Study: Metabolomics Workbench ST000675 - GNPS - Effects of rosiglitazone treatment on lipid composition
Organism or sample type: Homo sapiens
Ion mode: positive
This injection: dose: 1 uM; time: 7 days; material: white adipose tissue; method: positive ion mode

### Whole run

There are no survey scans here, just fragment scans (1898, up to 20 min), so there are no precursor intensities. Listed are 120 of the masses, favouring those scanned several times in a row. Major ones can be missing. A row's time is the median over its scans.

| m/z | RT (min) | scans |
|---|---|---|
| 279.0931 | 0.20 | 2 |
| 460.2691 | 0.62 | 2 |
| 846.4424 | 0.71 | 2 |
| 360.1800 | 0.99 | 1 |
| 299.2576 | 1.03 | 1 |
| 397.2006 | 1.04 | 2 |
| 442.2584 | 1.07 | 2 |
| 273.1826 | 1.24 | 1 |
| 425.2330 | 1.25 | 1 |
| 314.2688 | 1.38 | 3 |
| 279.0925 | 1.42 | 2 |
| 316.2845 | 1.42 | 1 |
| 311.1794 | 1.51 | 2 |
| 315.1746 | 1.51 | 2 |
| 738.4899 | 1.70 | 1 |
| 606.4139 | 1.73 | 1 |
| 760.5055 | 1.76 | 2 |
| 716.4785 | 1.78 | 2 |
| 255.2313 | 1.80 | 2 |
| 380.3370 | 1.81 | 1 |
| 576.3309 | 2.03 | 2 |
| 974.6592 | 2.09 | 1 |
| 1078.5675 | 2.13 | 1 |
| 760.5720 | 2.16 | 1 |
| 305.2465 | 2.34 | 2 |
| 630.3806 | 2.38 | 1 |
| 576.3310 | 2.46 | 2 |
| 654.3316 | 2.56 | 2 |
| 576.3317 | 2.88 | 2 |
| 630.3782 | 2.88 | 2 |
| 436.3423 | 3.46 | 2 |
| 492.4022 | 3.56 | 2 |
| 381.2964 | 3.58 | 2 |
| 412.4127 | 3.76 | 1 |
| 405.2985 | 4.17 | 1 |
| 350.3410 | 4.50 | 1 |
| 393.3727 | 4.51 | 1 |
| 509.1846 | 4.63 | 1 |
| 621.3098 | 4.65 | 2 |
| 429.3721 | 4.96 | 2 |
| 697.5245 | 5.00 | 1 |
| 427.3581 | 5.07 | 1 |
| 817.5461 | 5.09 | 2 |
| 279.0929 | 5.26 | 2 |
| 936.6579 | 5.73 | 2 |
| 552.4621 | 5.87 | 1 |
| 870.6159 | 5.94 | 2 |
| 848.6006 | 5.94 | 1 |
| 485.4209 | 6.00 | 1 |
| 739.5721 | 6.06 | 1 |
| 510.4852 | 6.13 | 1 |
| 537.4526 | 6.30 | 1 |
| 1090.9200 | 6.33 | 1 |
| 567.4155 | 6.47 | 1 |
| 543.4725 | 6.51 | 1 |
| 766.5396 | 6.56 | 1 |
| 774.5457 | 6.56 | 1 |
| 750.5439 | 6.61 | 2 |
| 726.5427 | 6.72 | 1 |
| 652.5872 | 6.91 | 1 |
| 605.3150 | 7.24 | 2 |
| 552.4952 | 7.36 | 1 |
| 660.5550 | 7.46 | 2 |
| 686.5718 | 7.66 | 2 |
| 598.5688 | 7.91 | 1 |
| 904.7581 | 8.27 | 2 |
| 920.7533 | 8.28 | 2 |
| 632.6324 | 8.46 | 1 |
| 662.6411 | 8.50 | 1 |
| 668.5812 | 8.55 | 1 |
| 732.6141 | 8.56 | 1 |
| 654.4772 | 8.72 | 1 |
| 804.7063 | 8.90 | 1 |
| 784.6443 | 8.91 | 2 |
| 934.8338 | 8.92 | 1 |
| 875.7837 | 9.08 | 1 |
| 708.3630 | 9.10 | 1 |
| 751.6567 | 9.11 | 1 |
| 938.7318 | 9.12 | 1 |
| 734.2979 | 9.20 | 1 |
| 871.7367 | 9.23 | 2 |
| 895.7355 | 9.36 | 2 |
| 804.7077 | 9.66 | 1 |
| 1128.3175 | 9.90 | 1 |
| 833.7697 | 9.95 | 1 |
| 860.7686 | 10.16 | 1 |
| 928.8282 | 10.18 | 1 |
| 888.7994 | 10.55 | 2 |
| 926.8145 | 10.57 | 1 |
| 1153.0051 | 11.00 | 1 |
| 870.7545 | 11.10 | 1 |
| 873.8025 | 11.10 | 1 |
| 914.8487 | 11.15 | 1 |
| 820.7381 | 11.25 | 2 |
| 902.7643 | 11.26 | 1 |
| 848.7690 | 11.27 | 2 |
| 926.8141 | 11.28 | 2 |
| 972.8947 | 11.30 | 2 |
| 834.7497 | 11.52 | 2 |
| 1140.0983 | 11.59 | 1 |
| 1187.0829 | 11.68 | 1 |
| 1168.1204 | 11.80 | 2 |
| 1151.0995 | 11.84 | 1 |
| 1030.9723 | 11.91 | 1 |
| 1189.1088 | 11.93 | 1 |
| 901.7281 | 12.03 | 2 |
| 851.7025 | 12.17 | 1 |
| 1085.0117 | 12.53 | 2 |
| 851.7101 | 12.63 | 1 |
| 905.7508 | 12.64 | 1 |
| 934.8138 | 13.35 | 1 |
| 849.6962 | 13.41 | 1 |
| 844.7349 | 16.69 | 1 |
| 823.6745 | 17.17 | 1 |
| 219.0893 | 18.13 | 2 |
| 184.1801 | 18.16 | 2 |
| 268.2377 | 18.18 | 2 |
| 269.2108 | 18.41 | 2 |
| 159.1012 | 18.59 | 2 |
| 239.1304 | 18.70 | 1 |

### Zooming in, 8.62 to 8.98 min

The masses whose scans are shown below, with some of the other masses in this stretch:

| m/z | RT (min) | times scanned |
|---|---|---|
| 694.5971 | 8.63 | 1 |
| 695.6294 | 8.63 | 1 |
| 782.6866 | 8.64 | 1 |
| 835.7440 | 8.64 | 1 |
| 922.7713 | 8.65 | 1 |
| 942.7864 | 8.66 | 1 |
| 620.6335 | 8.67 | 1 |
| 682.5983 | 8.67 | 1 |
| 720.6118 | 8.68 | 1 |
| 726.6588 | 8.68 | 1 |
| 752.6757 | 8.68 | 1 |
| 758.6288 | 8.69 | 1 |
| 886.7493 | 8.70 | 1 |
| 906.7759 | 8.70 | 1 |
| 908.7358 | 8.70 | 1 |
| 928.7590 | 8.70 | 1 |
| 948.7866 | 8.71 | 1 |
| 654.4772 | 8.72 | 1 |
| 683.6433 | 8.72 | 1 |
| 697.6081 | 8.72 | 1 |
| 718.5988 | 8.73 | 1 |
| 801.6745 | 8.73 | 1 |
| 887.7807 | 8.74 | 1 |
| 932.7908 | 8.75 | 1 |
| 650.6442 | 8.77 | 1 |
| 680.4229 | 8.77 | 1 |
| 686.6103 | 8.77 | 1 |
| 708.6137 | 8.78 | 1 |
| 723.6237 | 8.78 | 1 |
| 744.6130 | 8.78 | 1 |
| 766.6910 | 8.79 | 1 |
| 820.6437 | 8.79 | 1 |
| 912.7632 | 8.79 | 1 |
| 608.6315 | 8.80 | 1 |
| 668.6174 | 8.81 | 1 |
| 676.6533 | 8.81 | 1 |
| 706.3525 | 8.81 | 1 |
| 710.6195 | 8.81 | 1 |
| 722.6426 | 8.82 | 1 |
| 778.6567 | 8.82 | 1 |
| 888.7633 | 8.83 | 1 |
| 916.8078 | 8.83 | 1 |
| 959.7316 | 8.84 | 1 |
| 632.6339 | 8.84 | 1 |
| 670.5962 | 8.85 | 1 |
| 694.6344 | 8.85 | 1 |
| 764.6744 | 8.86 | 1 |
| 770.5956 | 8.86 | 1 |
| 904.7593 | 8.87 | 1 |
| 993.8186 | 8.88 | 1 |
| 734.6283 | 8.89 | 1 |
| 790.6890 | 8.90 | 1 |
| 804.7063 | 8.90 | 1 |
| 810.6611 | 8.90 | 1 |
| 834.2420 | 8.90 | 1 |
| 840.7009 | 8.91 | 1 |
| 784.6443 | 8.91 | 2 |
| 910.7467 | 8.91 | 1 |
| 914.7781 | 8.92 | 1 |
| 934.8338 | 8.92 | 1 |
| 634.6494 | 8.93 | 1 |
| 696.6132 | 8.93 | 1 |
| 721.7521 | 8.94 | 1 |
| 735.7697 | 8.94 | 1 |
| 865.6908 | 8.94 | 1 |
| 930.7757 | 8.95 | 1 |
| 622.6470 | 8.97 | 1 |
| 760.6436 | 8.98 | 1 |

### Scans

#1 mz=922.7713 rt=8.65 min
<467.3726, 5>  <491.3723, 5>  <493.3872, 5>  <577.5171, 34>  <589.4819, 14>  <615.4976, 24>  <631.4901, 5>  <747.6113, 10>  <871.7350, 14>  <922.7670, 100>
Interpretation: Tentative composition C55H104NO9+.
Annotated peaks:
  922.7670: C55H104NO9+ (precursor)
  747.6113: C46H83O7+
  589.4819: C37H65O5+
  577.5171: C37H69O4+
  493.3872: C30H53O5+
  491.3723: C30H51O5+
  467.3726: C28H51O5+

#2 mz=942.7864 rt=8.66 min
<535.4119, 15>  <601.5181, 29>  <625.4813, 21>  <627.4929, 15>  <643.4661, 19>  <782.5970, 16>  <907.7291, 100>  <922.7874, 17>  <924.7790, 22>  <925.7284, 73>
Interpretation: Tentative composition C55H109NO8P+.

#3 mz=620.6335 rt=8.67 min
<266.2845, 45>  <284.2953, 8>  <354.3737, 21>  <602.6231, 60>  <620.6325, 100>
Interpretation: Composition C41H82NO2+; not identified further. Estimated probability 1.00. Likely class: Sphingolipids.
Annotated peaks:
  620.6325: C41H82NO2+ (precursor)
  602.6231: C41H80NO+
  354.3737: C23H48NO+
  284.2953: C18H38NO+
  266.2845: C18H36N+

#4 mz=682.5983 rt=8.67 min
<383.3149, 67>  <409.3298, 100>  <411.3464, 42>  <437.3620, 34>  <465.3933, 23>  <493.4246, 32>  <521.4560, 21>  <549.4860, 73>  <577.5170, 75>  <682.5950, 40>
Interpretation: Lipid: TG 38:1 (C41H76O6, [M+NH4]+).
Annotated peaks:
  682.5950: C41H80NO6+ (precursor)
  577.5170: C37H69O4+
  549.4860: C35H65O4+
  521.4560: C33H61O4+
  493.4246: C31H57O4+
  465.3933: C29H53O4+
  437.3620: C27H49O4+
  411.3464: C25H47O4+
  409.3298: C25H45O4+
  383.3149: C23H43O4+

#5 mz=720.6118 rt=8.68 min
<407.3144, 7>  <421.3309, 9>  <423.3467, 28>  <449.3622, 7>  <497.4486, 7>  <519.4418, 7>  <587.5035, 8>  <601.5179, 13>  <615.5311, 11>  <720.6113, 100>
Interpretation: triacylglycerol; TG 41:3; C44H78O6; [M+NH4]+.
Annotated peaks:
  720.6113: C44H82NO6+ (precursor)
  615.5311: C40H71O4+
  601.5179: C39H69O4+
  587.5035: C38H67O4+
  519.4418: C33H59O4+
  449.3622: C28H49O4+
  423.3467: C26H47O4+
  421.3309: C26H45O4+
  407.3144: C25H43O4+

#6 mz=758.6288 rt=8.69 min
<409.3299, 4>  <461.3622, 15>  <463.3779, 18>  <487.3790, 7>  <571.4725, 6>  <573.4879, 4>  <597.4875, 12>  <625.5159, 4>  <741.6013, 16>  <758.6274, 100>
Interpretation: Level 3: TG 44:5 | C47H80O6 | [M+NH4]+.
Annotated peaks:
  758.6274: C47H84NO6+ (precursor)
  741.6013: C47H81O6+
  625.5159: C41H69O4+
  597.4875: C39H65O4+
  573.4879: C37H65O4+
  571.4725: C37H63O4+
  487.3790: C31H51O4+
  463.3779: C29H51O4+
  461.3622: C29H49O4+
  409.3299: C25H45O4+

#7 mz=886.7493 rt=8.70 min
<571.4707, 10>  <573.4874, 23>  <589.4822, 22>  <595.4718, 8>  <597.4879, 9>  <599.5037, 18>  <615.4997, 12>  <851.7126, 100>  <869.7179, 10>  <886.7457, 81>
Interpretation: Tentative composition C55H100NO7+.
Annotated peaks:
  886.7457: C55H100NO7+ (precursor)
  869.7179: C55H97O7+
  851.7126: C55H95O6+
  615.4997: C39H67O5+
  599.5037: C39H67O4+
  597.4879: C39H65O4+
  589.4822: C37H65O5+
  573.4874: C37H65O4+
  571.4707: C37H63O4+

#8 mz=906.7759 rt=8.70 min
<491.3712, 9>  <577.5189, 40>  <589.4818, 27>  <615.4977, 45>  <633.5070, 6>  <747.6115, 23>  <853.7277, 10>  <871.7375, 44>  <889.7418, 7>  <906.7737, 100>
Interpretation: Composition C55H104NO8+; not identified further. Estimated probability 0.99. Likely class: Glycerolipids.
Annotated peaks:
  906.7737: C55H104NO8+ (precursor)
  871.7375: C55H99O7+
  853.7277: C55H97O6+
  747.6115: C46H83O7+
  633.5070: C39H69O6+
  589.4818: C37H65O5+
  577.5189: C37H69O4+
  491.3712: C30H51O5+

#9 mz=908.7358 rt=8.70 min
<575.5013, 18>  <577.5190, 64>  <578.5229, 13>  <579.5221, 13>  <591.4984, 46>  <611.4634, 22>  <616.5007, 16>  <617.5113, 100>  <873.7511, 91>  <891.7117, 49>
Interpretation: Composition C55H99NNaO7+; not identified further. This ion alone may not settle the call. Estimated probability 0.91.

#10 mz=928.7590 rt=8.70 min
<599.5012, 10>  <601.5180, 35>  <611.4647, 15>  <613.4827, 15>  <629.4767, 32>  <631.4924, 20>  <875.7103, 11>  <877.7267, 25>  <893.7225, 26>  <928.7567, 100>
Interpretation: Composition C57H102NO8+; not identified further. Estimated probability 0.99. Likely class: Glycerolipids.
Annotated peaks:
  928.7567: C57H102NO8+ (precursor)
  893.7225: C57H97O7+
  875.7103: C57H95O6+
  631.4924: C39H67O6+
  629.4767: C39H65O6+
  613.4827: C39H65O5+
  611.4647: C39H63O5+
  601.5180: C39H69O4+
  599.5012: C39H67O4+

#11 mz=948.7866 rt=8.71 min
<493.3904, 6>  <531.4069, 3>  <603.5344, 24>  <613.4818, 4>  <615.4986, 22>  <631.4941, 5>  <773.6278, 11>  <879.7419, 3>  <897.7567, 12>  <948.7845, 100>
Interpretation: Tentative composition C57H106NO9+.
Annotated peaks:
  948.7845: C57H106NO9+ (precursor)
  773.6278: C48H85O7+
  631.4941: C39H67O6+
  615.4986: C39H67O5+
  603.5344: C39H71O4+
  531.4069: C33H55O5+
  493.3904: C30H53O5+

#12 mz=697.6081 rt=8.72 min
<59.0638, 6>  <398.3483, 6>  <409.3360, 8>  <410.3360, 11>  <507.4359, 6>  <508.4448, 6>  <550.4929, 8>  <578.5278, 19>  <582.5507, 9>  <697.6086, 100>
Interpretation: Tentative composition C41H81N2O6+. This ion alone may not settle the call. Estimated probability 0.63.
Annotated peaks:
  697.6086: C41H81N2O6+ (precursor)
  582.5507: C39H70N2O+•
  578.5278: C40H68NO+
  507.4359: C27H59N2O6+

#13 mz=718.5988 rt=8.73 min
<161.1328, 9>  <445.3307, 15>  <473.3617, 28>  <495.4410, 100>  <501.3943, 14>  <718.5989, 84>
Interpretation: Tentatively (3-hexadecanoyloxy-2-octadecanoyloxypropyl) benzoate, CCCCCCCCCCCCCCCCCC(=O)OC(COC(=O)CCCCCCCCCCCCCCC)COC(=O)c1ccccc1 or a related isomer (C44H76O6, [M+NH4]+). Estimated probability 0.51.
Annotated peaks:
  718.5989: C44H80NO6+ (precursor)
  501.3943: C32H53O4+
  495.4410: C31H59O4+
  473.3617: C30H49O4+
  445.3307: C28H45O4+
  161.1328: C12H17+

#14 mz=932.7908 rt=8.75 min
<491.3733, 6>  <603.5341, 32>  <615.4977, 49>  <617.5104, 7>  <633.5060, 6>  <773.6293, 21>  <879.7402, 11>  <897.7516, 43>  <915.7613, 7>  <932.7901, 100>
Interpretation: Tentative composition C57H106NO8+.
Annotated peaks:
  932.7901: C57H106NO8+ (precursor)
  915.7613: C57H103O8+
  897.7516: C57H101O7+
  879.7402: C57H99O6+
  773.6293: C48H85O7+
  633.5060: C39H69O6+
  617.5104: C39H69O5+
  615.4977: C39H67O5+
  603.5341: C39H71O4+
  491.3733: C30H51O5+

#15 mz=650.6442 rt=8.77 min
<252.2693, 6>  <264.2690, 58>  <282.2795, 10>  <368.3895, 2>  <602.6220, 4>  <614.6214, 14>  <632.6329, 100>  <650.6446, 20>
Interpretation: Cer 18:1;O2/24:0, C42H83NO3, [M+H]+; ceramide by its class-specific fragments.
Annotated peaks:
  650.6446: C42H84NO3+ (precursor)
  632.6329: C42H82NO2+
  614.6214: C42H80NO+
  602.6220: C41H80NO+
  282.2795: C18H36NO+
  264.2690: C18H34N+
  252.2693: C17H34N+

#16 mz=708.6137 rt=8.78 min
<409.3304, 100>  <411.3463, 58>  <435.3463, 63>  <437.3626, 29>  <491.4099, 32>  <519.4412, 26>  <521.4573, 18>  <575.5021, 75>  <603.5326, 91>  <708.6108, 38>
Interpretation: triacylglycerol; TG 40:2; C43H78O6; [M+NH4]+.
Annotated peaks:
  708.6108: C43H82NO6+ (precursor)
  603.5326: C39H71O4+
  575.5021: C37H67O4+
  521.4573: C33H61O4+
  519.4412: C33H59O4+
  491.4099: C31H55O4+
  437.3626: C27H49O4+
  435.3463: C27H47O4+
  411.3463: C25H47O4+
  409.3304: C25H45O4+

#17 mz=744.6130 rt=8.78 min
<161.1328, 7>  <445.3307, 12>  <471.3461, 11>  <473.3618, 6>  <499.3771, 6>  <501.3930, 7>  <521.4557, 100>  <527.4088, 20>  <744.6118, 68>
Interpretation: Tentative composition C46H82NO6+.
Annotated peaks:
  744.6118: C46H82NO6+ (precursor)
  527.4088: C34H55O4+
  521.4557: C33H61O4+
  501.3930: C32H53O4+
  499.3771: C32H51O4+
  473.3618: C30H49O4+
  471.3461: C30H47O4+
  445.3307: C28H45O4+
  161.1328: C12H17+

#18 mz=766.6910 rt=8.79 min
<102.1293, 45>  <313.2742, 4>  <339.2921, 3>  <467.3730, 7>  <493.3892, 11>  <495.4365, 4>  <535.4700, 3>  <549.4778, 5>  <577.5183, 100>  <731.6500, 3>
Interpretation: Likely formula C47H88O6 ([M+NH4]+, ion C47H92NO6+). Estimated probability 0.95. Likely class: Glycerolipids.
Annotated peaks:
  577.5183: C37H69O4+
  467.3730: C28H51O5+
  313.2742: C19H37O3+

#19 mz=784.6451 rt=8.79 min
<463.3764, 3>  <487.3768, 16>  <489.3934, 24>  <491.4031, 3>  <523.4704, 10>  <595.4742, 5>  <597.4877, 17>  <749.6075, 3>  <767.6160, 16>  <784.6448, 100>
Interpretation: Level 3: TG 46:6 | C49H82O6 | [M+NH4]+.
Annotated peaks:
  784.6448: C49H86NO6+ (precursor)
  767.6160: C49H83O6+
  749.6075: C49H81O5+
  597.4877: C39H65O4+
  595.4742: C39H63O4+
  523.4704: C33H63O4+
  489.3934: C31H53O4+
  487.3768: C31H51O4+
  463.3764: C29H51O4+

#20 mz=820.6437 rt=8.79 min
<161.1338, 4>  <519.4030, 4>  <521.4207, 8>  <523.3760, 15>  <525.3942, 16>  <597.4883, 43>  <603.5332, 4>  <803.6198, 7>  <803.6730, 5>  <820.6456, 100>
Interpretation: Tentative composition C52H86NO6+.
Annotated peaks:
  820.6456: C52H86NO6+ (precursor)
  803.6198: C52H83O6+
  603.5332: C39H71O4+
  597.4883: C39H65O4+
  525.3942: C34H53O4+
  523.3760: C34H51O4+
  521.4207: C32H57O5+
  519.4030: C32H55O5+

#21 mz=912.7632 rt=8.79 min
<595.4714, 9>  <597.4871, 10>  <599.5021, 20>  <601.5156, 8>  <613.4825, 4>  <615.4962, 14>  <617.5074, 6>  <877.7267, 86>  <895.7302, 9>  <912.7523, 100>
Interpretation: Tentative composition C57H102NO7+.
Annotated peaks:
  877.7267: C57H97O6+
  615.4962: C39H67O5+
  613.4825: C39H65O5+
  601.5156: C39H69O4+
  599.5021: C39H67O4+
  597.4871: C39H65O4+
  595.4714: C39H63O4+

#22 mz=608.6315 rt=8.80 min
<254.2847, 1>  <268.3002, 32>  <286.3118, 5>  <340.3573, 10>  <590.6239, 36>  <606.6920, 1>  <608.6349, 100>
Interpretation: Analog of Cer 40:0;O2; mass difference -15.9949, -O. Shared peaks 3, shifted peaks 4. Likely C40H81NO2, observed as [M+H]+. Suggests one oxygen fewer (a deoxy form). Treat the relationship as a lead only.
Annotated peaks:
  608.6349: C40H82NO2+ (precursor)
  590.6239: C40H80NO+
  340.3573: C22H46NO+
  286.3118: C18H40NO+
  268.3002: C18H38N+
  254.2847: C17H36N+

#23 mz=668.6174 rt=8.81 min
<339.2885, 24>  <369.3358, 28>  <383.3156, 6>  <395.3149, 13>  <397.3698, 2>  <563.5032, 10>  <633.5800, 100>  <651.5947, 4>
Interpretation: Level 3: DG 18:1_20:0 | C41H78O5 | [M+NH4]+. Double-bond positions are not determined.
Annotated peaks:
  633.5800: C41H77O4+
  383.3156: C23H43O4+
  369.3358: C23H45O3+
  339.2885: C21H39O3+

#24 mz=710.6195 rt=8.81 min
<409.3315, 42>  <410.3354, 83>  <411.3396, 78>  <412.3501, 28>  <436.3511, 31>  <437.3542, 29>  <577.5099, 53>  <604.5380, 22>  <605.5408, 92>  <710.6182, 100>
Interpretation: Tentative composition C43H82NO6+. The selected precursor is its M+2 isotope peak.

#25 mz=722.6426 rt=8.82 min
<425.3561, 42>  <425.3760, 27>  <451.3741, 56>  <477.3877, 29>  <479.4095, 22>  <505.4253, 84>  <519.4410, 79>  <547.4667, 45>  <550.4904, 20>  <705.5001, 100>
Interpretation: Unknown.

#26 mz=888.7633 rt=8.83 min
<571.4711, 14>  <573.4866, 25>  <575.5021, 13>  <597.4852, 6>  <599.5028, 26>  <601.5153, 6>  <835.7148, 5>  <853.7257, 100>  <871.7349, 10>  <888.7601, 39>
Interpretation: Likely formula C55H98O7 ([M+NH4]+, ion C55H102NO7+). Estimated probability 0.99. Likely class: Glycerolipids.
Annotated peaks:
  888.7601: C55H102NO7+ (precursor)
  871.7349: C55H99O7+
  853.7257: C55H97O6+
  835.7148: C55H95O5+
  599.5028: C39H67O4+
  575.5021: C37H67O4+
  573.4866: C37H65O4+
  571.4711: C37H63O4+

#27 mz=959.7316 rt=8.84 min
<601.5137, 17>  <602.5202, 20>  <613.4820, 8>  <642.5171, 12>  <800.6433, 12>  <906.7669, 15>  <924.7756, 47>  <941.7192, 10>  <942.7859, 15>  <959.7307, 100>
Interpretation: Tentative composition C59H100NaO8+. This ion alone may not settle the call.

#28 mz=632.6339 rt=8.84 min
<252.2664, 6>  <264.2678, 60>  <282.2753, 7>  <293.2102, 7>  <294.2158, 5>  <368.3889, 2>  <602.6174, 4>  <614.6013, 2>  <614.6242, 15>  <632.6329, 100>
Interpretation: Elutes with scan 15, and the two masses fit one molecule, C42H83NO3, as [M+H]+ there and [M+H-H2O]+ here. So this ion is probably C42H82NO2+.
Annotated peaks:
  614.6242: C42H80NO+
  264.2678: C18H34N+

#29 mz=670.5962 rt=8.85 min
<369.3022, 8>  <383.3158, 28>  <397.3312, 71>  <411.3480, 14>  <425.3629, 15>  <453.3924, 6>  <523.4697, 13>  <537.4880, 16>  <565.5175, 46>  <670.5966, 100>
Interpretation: Level 3: TG 37:0 | C40H76O6 | [M+NH4]+.
Annotated peaks:
  670.5966: C40H80NO6+ (precursor)
  565.5175: C36H69O4+
  537.4880: C34H65O4+
  523.4697: C33H63O4+
  453.3924: C28H53O4+
  425.3629: C26H49O4+
  411.3480: C25H47O4+
  397.3312: C24H45O4+
  383.3158: C23H43O4+
  369.3022: C22H41O4+

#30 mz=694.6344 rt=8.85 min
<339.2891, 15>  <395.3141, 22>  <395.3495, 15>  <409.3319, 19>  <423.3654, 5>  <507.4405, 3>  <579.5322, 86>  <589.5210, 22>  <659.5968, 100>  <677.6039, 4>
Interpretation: Tentative composition C43H84NO5+.
Annotated peaks:
  677.6039: C43H81O5+
  659.5968: C43H79O4+
  579.5322: C37H71O4+
  409.3319: C25H45O4+
  395.3141: C24H43O4+
  339.2891: C21H39O3+

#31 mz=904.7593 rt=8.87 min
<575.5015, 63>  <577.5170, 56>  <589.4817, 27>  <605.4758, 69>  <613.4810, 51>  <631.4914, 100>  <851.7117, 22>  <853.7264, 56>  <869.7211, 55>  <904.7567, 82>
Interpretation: Tentative composition C55H102NO8+.
Annotated peaks:
  904.7567: C55H102NO8+ (precursor)
  869.7211: C55H97O7+
  851.7117: C55H95O6+
  631.4914: C39H67O6+
  605.4758: C37H65O6+
  589.4817: C37H65O5+
  577.5170: C37H69O4+
  575.5015: C37H67O4+

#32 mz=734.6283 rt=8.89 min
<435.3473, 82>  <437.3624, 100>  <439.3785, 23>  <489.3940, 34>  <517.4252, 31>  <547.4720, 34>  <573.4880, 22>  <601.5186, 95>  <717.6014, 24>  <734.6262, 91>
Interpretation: Level 3: TG 42:3 | C45H80O6 | [M+NH4]+.
Annotated peaks:
  734.6262: C45H84NO6+ (precursor)
  717.6014: C45H81O6+
  601.5186: C39H69O4+
  573.4880: C37H65O4+
  547.4720: C35H63O4+
  517.4252: C33H57O4+
  489.3940: C31H53O4+
  439.3785: C27H51O4+
  437.3624: C27H49O4+
  435.3473: C27H47O4+

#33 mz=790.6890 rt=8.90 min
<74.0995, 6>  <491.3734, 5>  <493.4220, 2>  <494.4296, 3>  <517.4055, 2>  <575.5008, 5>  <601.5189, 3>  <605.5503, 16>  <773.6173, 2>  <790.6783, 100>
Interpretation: Tentative composition C49H92NO6+.
Annotated peaks:
  605.5503: C39H73O4+
  601.5189: C39H69O4+
  575.5008: C37H67O4+
  491.3734: C30H51O5+

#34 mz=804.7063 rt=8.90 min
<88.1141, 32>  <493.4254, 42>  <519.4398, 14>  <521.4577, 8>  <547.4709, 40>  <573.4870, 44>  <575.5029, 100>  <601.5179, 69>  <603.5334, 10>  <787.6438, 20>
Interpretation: Composition C50H94NO6+; not identified further. Estimated probability 0.98. Likely class: Glycerolipids.
Annotated peaks:
  603.5334: C39H71O4+
  601.5179: C39H69O4+
  575.5029: C37H67O4+
  573.4870: C37H65O4+
  547.4709: C35H63O4+
  521.4577: C33H61O4+
  519.4398: C33H59O4+
  493.4254: C31H57O4+

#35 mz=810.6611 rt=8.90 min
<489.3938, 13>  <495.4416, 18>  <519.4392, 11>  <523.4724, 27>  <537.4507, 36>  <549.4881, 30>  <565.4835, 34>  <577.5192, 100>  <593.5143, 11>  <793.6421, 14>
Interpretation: Tentative composition C51H88NO6+.
Annotated peaks:
  593.5143: C37H69O5+
  577.5192: C37H69O4+
  565.4835: C35H65O5+
  549.4881: C35H65O4+
  537.4507: C33H61O5+
  523.4724: C33H63O4+
  519.4392: C33H59O4+
  495.4416: C31H59O4+
  489.3938: C31H53O4+

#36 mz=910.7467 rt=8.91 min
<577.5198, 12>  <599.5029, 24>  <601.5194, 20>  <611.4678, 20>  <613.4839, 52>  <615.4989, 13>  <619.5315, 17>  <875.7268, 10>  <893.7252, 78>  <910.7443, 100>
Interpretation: Likely formula C57H96O7 ([M+NH4]+, ion C57H100NO7+). Estimated probability 0.87. Likely class: Glycerolipids.
Annotated peaks:
  910.7443: C57H100NO7+ (precursor)
  893.7252: C57H97O7+
  619.5315: C39H71O5+
  615.4989: C39H67O5+
  613.4839: C39H65O5+
  611.4678: C39H63O5+
  601.5194: C39H69O4+
  599.5029: C39H67O4+
  577.5198: C37H69O4+

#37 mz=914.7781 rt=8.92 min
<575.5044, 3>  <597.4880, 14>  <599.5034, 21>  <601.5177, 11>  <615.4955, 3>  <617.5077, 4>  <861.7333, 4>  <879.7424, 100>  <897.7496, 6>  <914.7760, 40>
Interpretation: Likely formula C57H100O7 ([M+NH4]+, ion C57H104NO7+). Estimated probability 0.98. Likely class: Glycerolipids.
Annotated peaks:
  914.7760: C57H104NO7+ (precursor)
  897.7496: C57H101O7+
  879.7424: C57H99O6+
  601.5177: C39H69O4+
  599.5034: C39H67O4+
  597.4880: C39H65O4+

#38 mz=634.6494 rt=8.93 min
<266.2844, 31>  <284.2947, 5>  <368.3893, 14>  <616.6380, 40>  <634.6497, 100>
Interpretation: Composition C42H84NO2+; not identified further. Estimated probability 1.00.
Annotated peaks:
  634.6497: C42H84NO2+ (precursor)
  616.6380: C42H82NO+
  368.3893: C24H50NO+
  284.2947: C18H38NO+
  266.2844: C18H36N+

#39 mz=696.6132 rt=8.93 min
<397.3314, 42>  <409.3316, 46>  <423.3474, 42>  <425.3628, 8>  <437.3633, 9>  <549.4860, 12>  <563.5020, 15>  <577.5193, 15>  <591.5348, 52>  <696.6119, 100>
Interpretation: triacylglycerol; TG 39:1; C42H78O6; [M+NH4]+.
Annotated peaks:
  696.6119: C42H82NO6+ (precursor)
  591.5348: C38H71O4+
  577.5193: C37H69O4+
  563.5020: C36H67O4+
  549.4860: C35H65O4+
  437.3633: C27H49O4+
  425.3628: C26H49O4+
  423.3474: C26H47O4+
  409.3316: C25H45O4+
  397.3314: C24H45O4+

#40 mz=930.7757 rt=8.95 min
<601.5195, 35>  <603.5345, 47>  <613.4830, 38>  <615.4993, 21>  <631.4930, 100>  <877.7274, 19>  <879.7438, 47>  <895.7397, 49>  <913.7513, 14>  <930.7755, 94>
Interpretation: Tentative composition C57H104NO8+.
Annotated peaks:
  930.7755: C57H104NO8+ (precursor)
  913.7513: C57H101O8+
  895.7397: C57H99O7+
  877.7274: C57H97O6+
  631.4930: C39H67O6+
  615.4993: C39H67O5+
  613.4830: C39H65O5+
  603.5345: C39H71O4+
  601.5195: C39H69O4+

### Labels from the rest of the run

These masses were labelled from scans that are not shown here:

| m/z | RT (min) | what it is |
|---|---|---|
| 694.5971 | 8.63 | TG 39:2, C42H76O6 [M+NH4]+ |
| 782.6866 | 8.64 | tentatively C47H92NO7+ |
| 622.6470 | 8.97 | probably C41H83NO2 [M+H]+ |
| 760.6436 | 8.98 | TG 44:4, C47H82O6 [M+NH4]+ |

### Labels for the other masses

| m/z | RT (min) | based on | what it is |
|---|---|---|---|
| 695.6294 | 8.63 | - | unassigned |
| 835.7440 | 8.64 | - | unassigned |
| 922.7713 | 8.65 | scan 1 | tentatively C55H104NO9+ |
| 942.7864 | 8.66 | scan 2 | tentatively C55H109NO8P+ |
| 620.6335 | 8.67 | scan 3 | C41H82NO2+ |
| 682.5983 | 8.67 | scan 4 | TG 38:1, C41H76O6 [M+NH4]+ |
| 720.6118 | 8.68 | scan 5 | TG 41:3, C44H78O6 [M+NH4]+ |
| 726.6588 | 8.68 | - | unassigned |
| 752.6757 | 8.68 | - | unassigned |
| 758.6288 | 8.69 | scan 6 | TG 44:5, C47H80O6 [M+NH4]+ |
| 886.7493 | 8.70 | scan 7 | tentatively C55H100NO7+ |
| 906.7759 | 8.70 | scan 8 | C55H104NO8+ |
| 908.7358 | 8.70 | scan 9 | probably C55H99NNaO7+ |
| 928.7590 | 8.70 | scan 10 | C57H102NO8+ |
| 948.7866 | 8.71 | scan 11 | tentatively C57H106NO9+ |
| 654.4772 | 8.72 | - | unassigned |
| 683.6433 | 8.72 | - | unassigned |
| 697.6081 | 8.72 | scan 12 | tentatively C41H81N2O6+ |
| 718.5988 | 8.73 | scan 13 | tentatively (3-hexadecanoyloxy-2-octadecanoyloxypropyl) benzoate or an isomer, C44H76O6 [M+NH4]+ |
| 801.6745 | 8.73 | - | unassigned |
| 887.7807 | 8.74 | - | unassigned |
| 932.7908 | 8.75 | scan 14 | tentatively C57H106NO8+ |
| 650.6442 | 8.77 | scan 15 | Cer 18:1;O2/24:0, C42H83NO3 [M+H]+ |
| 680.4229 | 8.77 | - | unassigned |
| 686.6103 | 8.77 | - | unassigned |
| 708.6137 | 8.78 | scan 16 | TG 40:2, C43H78O6 [M+NH4]+ |
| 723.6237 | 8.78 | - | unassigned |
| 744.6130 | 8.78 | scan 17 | tentatively C46H82NO6+ |
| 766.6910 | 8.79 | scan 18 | probably C47H88O6 [M+NH4]+ |
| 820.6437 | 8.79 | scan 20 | tentatively C52H86NO6+ |
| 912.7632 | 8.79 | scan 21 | tentatively C57H102NO7+ |
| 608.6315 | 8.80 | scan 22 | probably C40H81NO2 [M+H]+ |
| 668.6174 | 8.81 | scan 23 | DG 18:1_20:0, C41H78O5 [M+NH4]+ |
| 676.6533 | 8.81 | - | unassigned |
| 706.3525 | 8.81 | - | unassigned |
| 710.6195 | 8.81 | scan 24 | perhaps an isotope peak of C43H82NO6+ |
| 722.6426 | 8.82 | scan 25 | unassigned |
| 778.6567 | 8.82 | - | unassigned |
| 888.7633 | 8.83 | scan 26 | probably C55H98O7 [M+NH4]+ |
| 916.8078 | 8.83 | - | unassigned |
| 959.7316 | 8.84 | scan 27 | tentatively C59H100NaO8+ |
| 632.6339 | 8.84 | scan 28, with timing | probably [M+H-H2O]+ of the molecule that gives 650.6442 (Cer 18:1;O2/24:0) |
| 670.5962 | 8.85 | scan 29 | TG 37:0, C40H76O6 [M+NH4]+ |
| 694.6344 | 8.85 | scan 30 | tentatively C43H84NO5+ |
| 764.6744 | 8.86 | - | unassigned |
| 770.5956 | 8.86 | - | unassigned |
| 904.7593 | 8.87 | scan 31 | tentatively C55H102NO8+ |
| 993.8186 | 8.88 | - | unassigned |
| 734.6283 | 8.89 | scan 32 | TG 42:3, C45H80O6 [M+NH4]+ |
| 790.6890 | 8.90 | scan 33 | tentatively C49H92NO6+ |
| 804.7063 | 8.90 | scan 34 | C50H94NO6+ |
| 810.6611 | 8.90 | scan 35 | tentatively C51H88NO6+ |
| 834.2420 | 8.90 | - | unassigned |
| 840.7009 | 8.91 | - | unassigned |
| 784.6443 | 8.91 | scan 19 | TG 46:6, C49H82O6 [M+NH4]+ |
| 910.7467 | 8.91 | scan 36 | probably C57H96O7 [M+NH4]+ |
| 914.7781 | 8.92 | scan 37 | probably C57H100O7 [M+NH4]+ |
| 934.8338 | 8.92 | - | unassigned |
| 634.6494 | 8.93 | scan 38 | C42H84NO2+ |
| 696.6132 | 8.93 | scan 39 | TG 39:1, C42H78O6 [M+NH4]+ |
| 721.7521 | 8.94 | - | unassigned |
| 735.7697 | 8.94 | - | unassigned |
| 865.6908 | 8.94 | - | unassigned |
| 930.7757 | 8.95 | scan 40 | tentatively C57H104NO8+ |

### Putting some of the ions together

- At 8.77 min, 2 masses probably come from one molecule, Cer 18:1;O2/24:0 (C42H83NO3): 650.6442 [M+H]+ and 632.6339 [M+H-H2O]+.